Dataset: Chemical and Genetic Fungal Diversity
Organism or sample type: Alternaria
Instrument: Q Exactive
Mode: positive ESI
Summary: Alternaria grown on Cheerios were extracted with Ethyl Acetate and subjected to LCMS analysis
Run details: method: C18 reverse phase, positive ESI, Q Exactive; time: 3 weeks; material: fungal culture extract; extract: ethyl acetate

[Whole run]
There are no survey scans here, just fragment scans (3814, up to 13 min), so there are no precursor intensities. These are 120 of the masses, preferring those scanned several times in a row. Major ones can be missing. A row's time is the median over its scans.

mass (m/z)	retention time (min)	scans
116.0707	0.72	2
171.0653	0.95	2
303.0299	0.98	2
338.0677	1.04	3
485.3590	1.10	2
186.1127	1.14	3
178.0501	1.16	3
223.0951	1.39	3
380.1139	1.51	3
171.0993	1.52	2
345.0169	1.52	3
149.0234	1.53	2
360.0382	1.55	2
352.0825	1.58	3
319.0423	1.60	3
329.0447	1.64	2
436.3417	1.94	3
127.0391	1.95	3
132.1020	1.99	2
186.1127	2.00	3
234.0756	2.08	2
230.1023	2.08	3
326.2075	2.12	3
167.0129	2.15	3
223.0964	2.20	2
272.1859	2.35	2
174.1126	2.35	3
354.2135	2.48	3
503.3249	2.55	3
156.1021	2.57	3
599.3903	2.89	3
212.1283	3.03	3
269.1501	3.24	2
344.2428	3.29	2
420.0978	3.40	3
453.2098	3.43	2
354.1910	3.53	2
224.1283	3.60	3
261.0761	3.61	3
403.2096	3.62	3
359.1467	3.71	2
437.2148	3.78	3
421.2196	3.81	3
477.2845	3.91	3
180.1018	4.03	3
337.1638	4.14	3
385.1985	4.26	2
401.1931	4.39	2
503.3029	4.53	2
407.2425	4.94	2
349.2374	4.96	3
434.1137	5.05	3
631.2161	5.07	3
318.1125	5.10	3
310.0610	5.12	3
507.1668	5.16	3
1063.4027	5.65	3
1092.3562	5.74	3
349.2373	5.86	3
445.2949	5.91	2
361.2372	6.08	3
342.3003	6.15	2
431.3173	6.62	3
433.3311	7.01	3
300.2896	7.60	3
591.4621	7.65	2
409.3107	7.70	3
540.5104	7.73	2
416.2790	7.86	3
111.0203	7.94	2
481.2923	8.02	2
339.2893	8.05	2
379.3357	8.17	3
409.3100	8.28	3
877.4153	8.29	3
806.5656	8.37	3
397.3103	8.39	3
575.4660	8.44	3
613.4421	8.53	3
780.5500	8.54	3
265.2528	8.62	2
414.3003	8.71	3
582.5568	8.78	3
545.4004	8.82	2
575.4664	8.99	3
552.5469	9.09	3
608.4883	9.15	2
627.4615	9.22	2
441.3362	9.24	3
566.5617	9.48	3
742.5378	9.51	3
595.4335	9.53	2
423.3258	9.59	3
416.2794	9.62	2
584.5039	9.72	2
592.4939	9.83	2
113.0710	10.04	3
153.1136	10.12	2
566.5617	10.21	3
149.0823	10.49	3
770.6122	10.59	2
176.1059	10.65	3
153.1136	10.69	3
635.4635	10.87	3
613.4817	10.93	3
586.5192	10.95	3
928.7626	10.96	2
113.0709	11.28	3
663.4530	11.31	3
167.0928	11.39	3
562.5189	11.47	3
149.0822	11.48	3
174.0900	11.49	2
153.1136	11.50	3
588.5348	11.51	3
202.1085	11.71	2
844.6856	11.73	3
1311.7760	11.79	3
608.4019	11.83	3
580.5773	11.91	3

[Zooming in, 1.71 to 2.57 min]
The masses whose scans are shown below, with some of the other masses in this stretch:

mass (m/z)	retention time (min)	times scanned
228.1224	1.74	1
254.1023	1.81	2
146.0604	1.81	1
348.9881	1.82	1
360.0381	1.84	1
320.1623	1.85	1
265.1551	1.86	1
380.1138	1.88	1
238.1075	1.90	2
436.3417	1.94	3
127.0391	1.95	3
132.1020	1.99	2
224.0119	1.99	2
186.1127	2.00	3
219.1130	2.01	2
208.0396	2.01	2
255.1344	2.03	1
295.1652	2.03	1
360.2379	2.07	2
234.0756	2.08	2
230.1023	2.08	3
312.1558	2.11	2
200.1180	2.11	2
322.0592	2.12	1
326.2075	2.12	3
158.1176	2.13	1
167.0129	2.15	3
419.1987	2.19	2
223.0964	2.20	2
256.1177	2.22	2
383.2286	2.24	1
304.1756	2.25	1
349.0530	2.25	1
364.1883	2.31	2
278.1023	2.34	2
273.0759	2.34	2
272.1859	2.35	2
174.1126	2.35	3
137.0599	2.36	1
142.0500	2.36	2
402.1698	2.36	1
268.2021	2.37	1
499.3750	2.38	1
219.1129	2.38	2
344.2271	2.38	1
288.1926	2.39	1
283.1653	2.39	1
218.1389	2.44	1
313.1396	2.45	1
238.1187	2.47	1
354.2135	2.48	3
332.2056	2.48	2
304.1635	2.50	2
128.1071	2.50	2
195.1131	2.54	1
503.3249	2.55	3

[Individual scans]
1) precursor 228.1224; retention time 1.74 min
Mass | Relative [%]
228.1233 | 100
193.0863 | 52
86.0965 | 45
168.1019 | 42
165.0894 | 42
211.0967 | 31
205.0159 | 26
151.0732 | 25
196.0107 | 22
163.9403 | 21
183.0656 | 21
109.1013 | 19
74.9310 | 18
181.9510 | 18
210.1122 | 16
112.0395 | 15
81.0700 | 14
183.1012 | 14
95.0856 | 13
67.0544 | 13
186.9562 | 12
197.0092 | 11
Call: Tentative composition C11H18NO4+. A better scan would help confirm this. (p = 0.78).
Fragment ions:
67.0544 C5H7+
81.0700 C6H9+
86.0965 C5H12N+
95.0856 C7H11+
109.1013 C8H13+
112.0395 C5H6NO2+
168.1019 C9H14NO2+ (loss of C2H4O2)
183.0656 C9H11O4+ (loss of C2H7N)
183.1012 C10H15O3+ (loss of CH3NO)
193.0863 C11H13O3+ (loss of H2O + NH3)
210.1122 C11H16NO3+ (loss of H2O)
211.0967 C11H15O4+ (loss of NH3)
228.1233 C11H18NO4+ (precursor)

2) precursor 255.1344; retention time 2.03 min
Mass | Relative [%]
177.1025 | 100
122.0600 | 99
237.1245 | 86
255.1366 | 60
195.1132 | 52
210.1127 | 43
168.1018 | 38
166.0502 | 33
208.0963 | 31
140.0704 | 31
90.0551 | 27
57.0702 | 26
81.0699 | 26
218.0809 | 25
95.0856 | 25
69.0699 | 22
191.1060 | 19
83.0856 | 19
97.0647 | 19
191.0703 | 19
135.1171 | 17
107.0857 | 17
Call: Losses from the precursor: H2O to 237.1245, CH3NO to 210.1127, C2H4O2 to 195.1132. Candidate ion formulas, none certain: C12H19N2O4+ 0.86. If right, neutral C12H18N2O4, [M+H]+. Under C12H19N2O4+: assigned ions: 237.1245 C12H17N2O3+, 210.1127 C11H16NO3+, 208.0963 C11H14NO3+, 195.1132 C10H15N2O2+, 191.0703 C11H11O3+, 177.1025 C10H13N2O+, 168.1018 C9H14NO2+, 166.0502 C8H8NO3+, 140.0704 C7H10NO2+, 135.1171 C10H15+, 122.0600 C7H8NO+, 107.0857 C8H11+, 97.0647 C6H9O+, 95.0856 C7H11+, 90.0551 C3H8NO2+, 83.0856 C6H11+, 81.0699 C6H9+, 69.0699 C5H9+, 57.0702 C4H9+.

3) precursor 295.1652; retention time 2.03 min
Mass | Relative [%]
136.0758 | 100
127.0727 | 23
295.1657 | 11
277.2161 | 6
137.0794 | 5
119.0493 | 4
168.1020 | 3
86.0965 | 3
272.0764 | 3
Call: C15H23N2O4+; most likely C15H22N2O4 as [M+H]+. No structure assigned. (p = 0.94). Class: Carboxylic acids and derivatives.
Fragment ions:
136.0758 C8H10NO+
295.1657 C15H23N2O4+ (precursor)

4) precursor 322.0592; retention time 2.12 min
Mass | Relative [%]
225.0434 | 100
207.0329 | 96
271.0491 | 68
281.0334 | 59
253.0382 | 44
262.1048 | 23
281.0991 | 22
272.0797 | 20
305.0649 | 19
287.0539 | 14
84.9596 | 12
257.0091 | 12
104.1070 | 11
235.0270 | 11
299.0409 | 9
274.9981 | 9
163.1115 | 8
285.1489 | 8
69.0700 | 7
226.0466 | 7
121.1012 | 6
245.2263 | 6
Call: Likely siloxane background ion. (p = 0.95)

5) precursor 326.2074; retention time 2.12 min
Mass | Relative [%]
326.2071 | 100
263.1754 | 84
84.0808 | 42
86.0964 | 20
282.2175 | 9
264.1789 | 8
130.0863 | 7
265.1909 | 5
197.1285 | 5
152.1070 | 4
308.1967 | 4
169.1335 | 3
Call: Ion formula C16H28N3O4+; adduct and structure open. (p = 0.99).
Fragment ions:
84.0808 C5H10N+
86.0964 C5H12N+
130.0863 C6H12NO2+
152.1070 C9H14NO+
197.1285 C10H17N2O2+
263.1754 C15H23N2O2+ (loss of CH5NO2)
265.1909 C15H25N2O2+ (loss of CH3NO2)
282.2175 C15H28N3O2+ (loss of CO2)
308.1967 C16H26N3O3+ (loss of H2O)
326.2071 C16H28N3O4+ (precursor)

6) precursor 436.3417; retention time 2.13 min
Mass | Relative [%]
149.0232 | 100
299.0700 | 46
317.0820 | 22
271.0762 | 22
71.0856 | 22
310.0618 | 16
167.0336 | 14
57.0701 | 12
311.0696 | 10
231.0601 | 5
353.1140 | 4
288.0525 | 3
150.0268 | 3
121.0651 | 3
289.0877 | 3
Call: [M+NH4]+ of C26H42O4; a weak lead is Diisononyl phthalate, CC(C)CCCCCCOC(=O)c1ccccc1C(=O)OCCCCCCC(C)C or something close to it. (p = 0.60). Class: Benzene and substituted derivatives.
Fragment ions:
57.0701 C4H9+
71.0856 C5H11+
149.0232 C8H5O3+
167.0336 C8H7O4+
Structure candidates for C26H42O4 [M+NH4]+, most likely first:
Diisononyl phthalate, CC(C)CCCCCCOC(=O)c1ccccc1C(=O)OCCCCCCC(C)C: 0.39
Dinonyl phthalate, CCCCCCCCCOC(=O)c1ccccc1C(=O)OCCCCCCCCC: 0.07
Octyl decyl phthalate, CCCCCCCCCCOC(=O)c1ccccc1C(=O)OCCCCCCCC: 0.04
other: 0.50

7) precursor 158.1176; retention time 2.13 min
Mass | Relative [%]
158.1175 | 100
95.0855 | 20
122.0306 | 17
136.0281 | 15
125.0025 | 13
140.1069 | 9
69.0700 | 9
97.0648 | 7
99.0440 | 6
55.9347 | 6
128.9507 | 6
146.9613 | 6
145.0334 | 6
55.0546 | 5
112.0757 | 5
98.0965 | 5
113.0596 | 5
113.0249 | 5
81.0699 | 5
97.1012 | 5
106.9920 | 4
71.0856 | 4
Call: C8H16NO2+; most likely C8H15NO2 as [M+H]+. No structure assigned. (p = 0.82).
Fragment ions:
55.0546 C4H7+
69.0700 C5H9+ (loss of C3H7NO2)
71.0856 C5H11+ (loss of C3H5NO2)
81.0699 C6H9+ (loss of C2H7NO2)
95.0855 C7H11+ (loss of CH5NO2)
97.0648 C6H9O+ (loss of C2H7NO)
97.1012 C7H13+ (loss of CH3NO2)
98.0965 C6H12N+ (loss of C2H4O2)
99.0440 C5H7O2+ (loss of C3H9N)
112.0757 C6H10NO+ (loss of C2H6O)
113.0596 C6H9O2+ (loss of C2H7N)
140.1069 C8H14NO+ (loss of H2O)
158.1175 C8H16NO2+ (precursor)

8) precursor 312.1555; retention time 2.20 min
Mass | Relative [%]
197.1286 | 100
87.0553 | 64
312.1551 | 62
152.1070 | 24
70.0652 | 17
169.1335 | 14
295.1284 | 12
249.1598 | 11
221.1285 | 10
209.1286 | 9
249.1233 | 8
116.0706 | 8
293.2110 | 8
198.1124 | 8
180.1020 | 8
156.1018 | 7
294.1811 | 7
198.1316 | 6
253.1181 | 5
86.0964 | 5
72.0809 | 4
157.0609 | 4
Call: Ion formula C14H22N3O5+; adduct and structure open. (p = 0.98).
Fragment ions:
70.0652 C4H8N+
86.0964 C5H12N+
87.0553 C3H7N2O+
116.0706 C5H10NO2+
152.1070 C9H14NO+
156.1018 C8H14NO2+
169.1335 C9H17N2O+
180.1020 C10H14NO2+
197.1286 C10H17N2O2+
198.1124 C10H16NO3+
209.1286 C11H17N2O2+
221.1285 C12H17N2O2+ (loss of C2H5NO3)
249.1233 C13H17N2O3+ (loss of CH5NO2)
253.1181 C12H17N2O4+ (loss of C2H5NO)
295.1284 C14H19N2O5+ (loss of NH3)
312.1551 C14H22N3O5+ (precursor)

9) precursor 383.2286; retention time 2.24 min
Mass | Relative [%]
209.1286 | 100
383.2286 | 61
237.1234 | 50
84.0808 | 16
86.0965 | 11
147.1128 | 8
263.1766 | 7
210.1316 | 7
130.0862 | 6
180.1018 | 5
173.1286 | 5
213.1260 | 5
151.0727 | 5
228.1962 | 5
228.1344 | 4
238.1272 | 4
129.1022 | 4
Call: C18H31N4O5+; most likely C18H30N4O5 as [M+H]+. No structure assigned. (p = 0.74). Class: Carboxylic acids and derivatives.
Fragment ions:
84.0808 C5H10N+
86.0965 C5H12N+
130.0862 C6H12NO2+
147.1128 C6H15N2O2+
173.1286 C8H17N2O2+
180.1018 C10H14NO2+
209.1286 C11H17N2O2+
228.1344 C10H18N3O3+
228.1962 C13H26NO2+
237.1234 C12H17N2O3+
383.2286 C18H31N4O5+ (precursor)

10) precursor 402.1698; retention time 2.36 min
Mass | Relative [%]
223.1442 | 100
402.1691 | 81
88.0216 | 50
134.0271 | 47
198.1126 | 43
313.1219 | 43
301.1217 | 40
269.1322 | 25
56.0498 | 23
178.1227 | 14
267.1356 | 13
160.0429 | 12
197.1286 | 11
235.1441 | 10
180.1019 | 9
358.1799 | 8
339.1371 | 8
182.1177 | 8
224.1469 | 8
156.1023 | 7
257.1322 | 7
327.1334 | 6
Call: C17H28N3O6S+; most likely C17H27N3O6S as [M+H]+. No structure assigned. (p = 0.93). Class: Carboxylic acids and derivatives.
Fragment ions:
56.0498 C3H6N+
88.0216 C3H6NS+
134.0271 C4H8NO2S+
156.1023 C8H14NO2+
160.0429 C6H10NO2S+
178.1227 C11H16NO+
180.1019 C10H14NO2+
182.1177 C10H16NO2+
197.1286 C10H17N2O2+
198.1126 C10H16NO3+
223.1442 C12H19N2O2+
235.1441 C13H19N2O2+
257.1322 C12H21N2O2S+
269.1322 C13H21N2O2S+
301.1217 C13H21N2O4S+
313.1219 C14H21N2O4S+ (loss of C3H7NO2)
339.1371 C16H23N2O4S+ (loss of CH5NO2)
358.1799 C16H28N3O4S+ (loss of CO2)
402.1691 C17H28N3O6S+ (precursor)

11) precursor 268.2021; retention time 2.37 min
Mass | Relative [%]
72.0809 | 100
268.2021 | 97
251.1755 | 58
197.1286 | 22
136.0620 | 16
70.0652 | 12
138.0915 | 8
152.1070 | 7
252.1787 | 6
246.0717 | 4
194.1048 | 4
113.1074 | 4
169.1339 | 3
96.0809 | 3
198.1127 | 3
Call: C14H26N3O2+; most likely C14H25N3O2 as [M+H]+. No structure assigned. (p = 0.74).
Fragment ions:
70.0652 C4H8N+
72.0809 C4H10N+
113.1074 C6H13N2+
138.0915 C8H12NO+
152.1070 C9H14NO+
197.1286 C10H17N2O2+ (loss of C4H9N)
251.1755 C14H23N2O2+ (loss of NH3)
268.2021 C14H26N3O2+ (precursor)

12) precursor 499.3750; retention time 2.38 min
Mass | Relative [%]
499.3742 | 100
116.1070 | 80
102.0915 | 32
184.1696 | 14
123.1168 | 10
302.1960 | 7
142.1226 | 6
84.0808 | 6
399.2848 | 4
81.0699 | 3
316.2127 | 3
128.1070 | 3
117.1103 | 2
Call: C27H51N2O6+; most likely C27H50N2O6 as [M+H]+. No structure assigned. (p = 0.97).
Fragment ions:
84.0808 C5H10N+
102.0915 C5H12NO+
116.1070 C6H14NO+
123.1168 C9H15+
142.1226 C8H16NO+
184.1696 C11H22NO+
302.1960 C15H28NO5+
399.2848 C21H39N2O5+
499.3742 C27H51N2O6+ (precursor)

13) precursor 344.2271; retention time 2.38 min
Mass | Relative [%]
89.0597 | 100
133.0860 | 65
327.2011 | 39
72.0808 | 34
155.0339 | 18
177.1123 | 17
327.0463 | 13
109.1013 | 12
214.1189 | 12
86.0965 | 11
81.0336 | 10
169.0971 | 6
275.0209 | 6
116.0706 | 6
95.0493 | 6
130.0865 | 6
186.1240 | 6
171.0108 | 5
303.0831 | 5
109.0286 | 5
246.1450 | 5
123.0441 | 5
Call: Ion formula C14H34NO8+; adduct and structure open. (p = 1.00).
Fragment ions:
81.0336 C5H5O+
89.0597 C4H9O2+
95.0493 C6H7O+
109.0286 C6H5O2+
109.1013 C8H13+
123.0441 C7H7O2+
133.0860 C6H13O3+
155.0339 C7H7O4+
177.1123 C8H17O4+
327.2011 C14H31O8+ (loss of NH3)

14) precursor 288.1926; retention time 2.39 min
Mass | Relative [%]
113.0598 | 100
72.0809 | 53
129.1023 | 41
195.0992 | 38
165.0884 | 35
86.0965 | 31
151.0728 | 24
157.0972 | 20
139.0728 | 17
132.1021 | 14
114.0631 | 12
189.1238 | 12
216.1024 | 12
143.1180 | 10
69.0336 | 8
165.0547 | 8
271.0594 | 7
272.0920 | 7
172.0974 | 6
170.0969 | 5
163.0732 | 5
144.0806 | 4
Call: By mass alone: 172.0974 C8H14NO3+, 157.0972 C7H13N2O2+, 143.1180 C7H15N2O+, 132.1021 C6H14NO2+, 129.1023 C6H13N2O+, 113.0598 C6H9O2+, 86.0965 C5H12N+, 72.0809 C4H10N+, 69.0336 C4H5O+. Possible markers: 86.0965 (leucine or isoleucine immonium).

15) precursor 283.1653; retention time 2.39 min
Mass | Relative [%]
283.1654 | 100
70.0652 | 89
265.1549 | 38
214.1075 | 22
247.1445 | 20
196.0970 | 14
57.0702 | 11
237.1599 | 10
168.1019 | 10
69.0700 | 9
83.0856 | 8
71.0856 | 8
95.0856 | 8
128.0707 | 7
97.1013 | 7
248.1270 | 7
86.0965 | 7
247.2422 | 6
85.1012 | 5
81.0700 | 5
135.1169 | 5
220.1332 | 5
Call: C14H23N2O4+; most likely C14H22N2O4 as [M+H]+. No structure assigned. (p = 0.88).
Fragment ions:
57.0702 C4H9+
69.0700 C5H9+
70.0652 C4H8N+
71.0856 C5H11+
81.0700 C6H9+
83.0856 C6H11+
85.1012 C6H13+
86.0965 C5H12N+
95.0856 C7H11+
97.1013 C7H13+
128.0707 C6H10NO2+
135.1169 C10H15+
168.1019 C9H14NO2+
196.0970 C10H14NO3+ (loss of C4H9NO)
214.1075 C10H16NO4+ (loss of C4H7N)
220.1332 C13H18NO2+ (loss of CH5NO2)
237.1599 C13H21N2O2+ (loss of CH2O2)
247.1445 C14H19N2O2+ (loss of 2 H2O)
265.1549 C14H21N2O3+ (loss of H2O)
283.1654 C14H23N2O4+ (precursor)

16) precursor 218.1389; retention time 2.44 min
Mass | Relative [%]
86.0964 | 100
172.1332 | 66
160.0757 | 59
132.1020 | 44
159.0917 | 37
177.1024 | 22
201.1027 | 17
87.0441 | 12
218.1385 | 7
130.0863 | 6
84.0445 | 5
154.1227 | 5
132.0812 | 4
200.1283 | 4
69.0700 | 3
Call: Ion formula C10H20NO4+; adduct and structure open. (p = 1.00). Class: Carboxylic acids and derivatives.
Fragment ions:
84.0445 C4H6NO+
86.0964 C5H12N+
87.0441 C4H7O2+
130.0863 C6H12NO2+ (loss of C4H8O2)
132.0812 C9H10N+
132.1020 C6H14NO2+ (loss of C4H6O2)
154.1227 C9H16NO+ (loss of CH2O2 + H2O)
172.1332 C9H18NO2+ (loss of CH2O2)
200.1283 C10H18NO3+ (loss of H2O)
218.1385 C10H20NO4+ (precursor)

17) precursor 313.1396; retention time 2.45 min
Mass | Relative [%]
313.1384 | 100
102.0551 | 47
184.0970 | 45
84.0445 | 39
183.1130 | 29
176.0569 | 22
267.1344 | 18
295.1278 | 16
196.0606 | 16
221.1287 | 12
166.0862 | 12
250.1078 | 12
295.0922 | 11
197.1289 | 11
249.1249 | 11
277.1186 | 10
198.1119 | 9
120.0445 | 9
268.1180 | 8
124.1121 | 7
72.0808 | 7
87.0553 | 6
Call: Ion formula C14H21N2O6+; adduct and structure open. (p = 1.00). Class: Carboxylic acids and derivatives.
Fragment ions:
72.0808 C4H10N+
84.0445 C4H6NO+
87.0553 C3H7N2O+
102.0551 C4H8NO2+
120.0445 C7H6NO+
124.1121 C8H14N+
166.0862 C9H12NO2+
183.1130 C9H15N2O2+
184.0970 C9H14NO3+
196.0606 C9H10NO4+
197.1289 C10H17N2O2+
198.1119 C10H16NO3+
221.1287 C12H17N2O2+ (loss of C2H4O4)
250.1078 C13H16NO4+ (loss of CH5NO2)
267.1344 C13H19N2O4+ (loss of CH2O2)
268.1180 C13H18NO5+ (loss of CH3NO)
277.1186 C14H17N2O4+ (loss of 2 H2O)
313.1384 C14H21N2O6+ (precursor)

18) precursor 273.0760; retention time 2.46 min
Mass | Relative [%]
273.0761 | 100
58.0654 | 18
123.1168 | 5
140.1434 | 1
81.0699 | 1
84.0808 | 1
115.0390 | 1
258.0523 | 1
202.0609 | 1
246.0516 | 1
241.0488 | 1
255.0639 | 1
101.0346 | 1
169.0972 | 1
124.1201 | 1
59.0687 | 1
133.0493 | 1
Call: Tentative composition C15H13O5+.

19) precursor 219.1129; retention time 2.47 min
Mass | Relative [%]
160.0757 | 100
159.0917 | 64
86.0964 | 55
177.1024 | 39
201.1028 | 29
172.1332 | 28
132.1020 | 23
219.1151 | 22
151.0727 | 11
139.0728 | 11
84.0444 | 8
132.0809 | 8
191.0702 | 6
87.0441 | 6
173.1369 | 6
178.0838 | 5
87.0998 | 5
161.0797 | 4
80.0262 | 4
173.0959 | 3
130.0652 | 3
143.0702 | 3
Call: C12H15N2O2+; most likely C12H14N2O2 as [M+H]+. No structure assigned. (p = 0.82). Class: Indoles and derivatives.
Fragment ions:
84.0444 C4H6NO+
87.0441 C4H7O2+
132.0809 C9H10N+ (loss of C3H5NO2)
159.0917 C10H11N2+ (loss of C2H4O2)
160.0757 C10H10NO+ (loss of C2H5NO)
177.1024 C10H13N2O+ (loss of C2H2O)
201.1028 C12H13N2O+ (loss of H2O)
219.1151 C12H15N2O2+ (precursor)

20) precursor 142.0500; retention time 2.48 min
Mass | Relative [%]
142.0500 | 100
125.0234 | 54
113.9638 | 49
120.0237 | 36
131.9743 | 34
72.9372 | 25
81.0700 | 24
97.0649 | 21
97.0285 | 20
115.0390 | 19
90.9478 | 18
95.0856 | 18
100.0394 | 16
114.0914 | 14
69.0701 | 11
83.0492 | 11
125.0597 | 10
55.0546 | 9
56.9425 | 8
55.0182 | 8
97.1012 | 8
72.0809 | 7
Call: Ion formula C6H8NO3+; adduct and structure open. A better scan would help confirm this.

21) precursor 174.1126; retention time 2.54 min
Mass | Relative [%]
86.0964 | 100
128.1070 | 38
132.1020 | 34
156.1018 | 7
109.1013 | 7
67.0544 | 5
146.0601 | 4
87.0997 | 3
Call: [M+H]+ of N-acetyl-l-leucine (C8H15NO3); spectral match. CC(=O)NC(CC(C)C)C(=O)O Ambiguous: N-Acetyl-D-allo-isoleucine (CCC(C)C(N=C(C)O)C(=O)O) fits too.
Fragment ions:
86.0964 C5H12N+ (loss of C3H4O3)
128.1070 C7H14NO+ (loss of CH2O2)
132.1020 C6H14NO2+ (loss of C2H2O)
156.1018 C8H14NO2+ (loss of H2O)

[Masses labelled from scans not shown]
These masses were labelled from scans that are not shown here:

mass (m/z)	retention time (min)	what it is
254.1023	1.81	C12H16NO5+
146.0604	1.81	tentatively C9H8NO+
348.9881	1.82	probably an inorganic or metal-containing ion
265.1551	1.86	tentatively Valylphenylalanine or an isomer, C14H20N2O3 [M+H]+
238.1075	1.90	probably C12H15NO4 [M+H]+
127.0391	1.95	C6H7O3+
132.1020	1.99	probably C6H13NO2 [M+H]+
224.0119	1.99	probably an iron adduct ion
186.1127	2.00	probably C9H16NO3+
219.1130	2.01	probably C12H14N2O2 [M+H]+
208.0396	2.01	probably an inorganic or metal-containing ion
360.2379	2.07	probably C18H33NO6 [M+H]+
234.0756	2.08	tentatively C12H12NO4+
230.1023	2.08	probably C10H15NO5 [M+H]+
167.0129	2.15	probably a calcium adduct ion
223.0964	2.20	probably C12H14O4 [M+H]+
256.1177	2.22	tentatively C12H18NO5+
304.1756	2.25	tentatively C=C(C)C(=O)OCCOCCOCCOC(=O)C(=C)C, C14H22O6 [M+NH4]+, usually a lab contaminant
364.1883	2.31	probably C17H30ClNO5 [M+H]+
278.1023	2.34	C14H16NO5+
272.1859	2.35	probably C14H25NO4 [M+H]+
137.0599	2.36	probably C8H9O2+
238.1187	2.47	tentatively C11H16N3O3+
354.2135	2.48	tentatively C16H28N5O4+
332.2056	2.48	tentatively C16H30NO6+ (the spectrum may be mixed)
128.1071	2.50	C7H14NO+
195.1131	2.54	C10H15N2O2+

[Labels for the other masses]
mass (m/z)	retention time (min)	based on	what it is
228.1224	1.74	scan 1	tentatively C11H18NO4+
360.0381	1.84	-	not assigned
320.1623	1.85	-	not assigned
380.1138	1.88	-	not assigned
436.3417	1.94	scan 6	tentatively Diisononyl phthalate or an isomer, C26H42O4 [M+NH4]+, usually a lab contaminant
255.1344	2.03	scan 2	not assigned
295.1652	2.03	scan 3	probably C15H22N2O4 [M+H]+
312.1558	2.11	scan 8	C14H22N3O5+
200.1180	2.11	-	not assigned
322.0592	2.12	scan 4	probably a siloxane background ion
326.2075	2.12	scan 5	C16H28N3O4+
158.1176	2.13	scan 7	probably C8H15NO2 [M+H]+
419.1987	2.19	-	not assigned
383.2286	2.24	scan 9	probably C18H30N4O5 [M+H]+
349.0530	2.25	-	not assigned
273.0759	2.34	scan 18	tentatively C15H13O5+
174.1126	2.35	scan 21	putatively N-acetyl-l-leucine or an isomer, C8H15NO3 [M+H]+
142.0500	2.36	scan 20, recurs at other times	probably C6H8NO3+ (perhaps background, or a peak's tail)
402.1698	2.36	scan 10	probably C17H27N3O6S [M+H]+
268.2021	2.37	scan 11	probably C14H25N3O2 [M+H]+
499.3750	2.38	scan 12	probably C27H50N2O6 [M+H]+
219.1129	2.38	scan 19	probably C12H14N2O2 [M+H]+
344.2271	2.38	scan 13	C14H34NO8+
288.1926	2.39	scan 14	not assigned
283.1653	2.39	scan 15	probably C14H22N2O4 [M+H]+
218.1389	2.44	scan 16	C10H20NO4+
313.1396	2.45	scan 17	C14H21N2O6+
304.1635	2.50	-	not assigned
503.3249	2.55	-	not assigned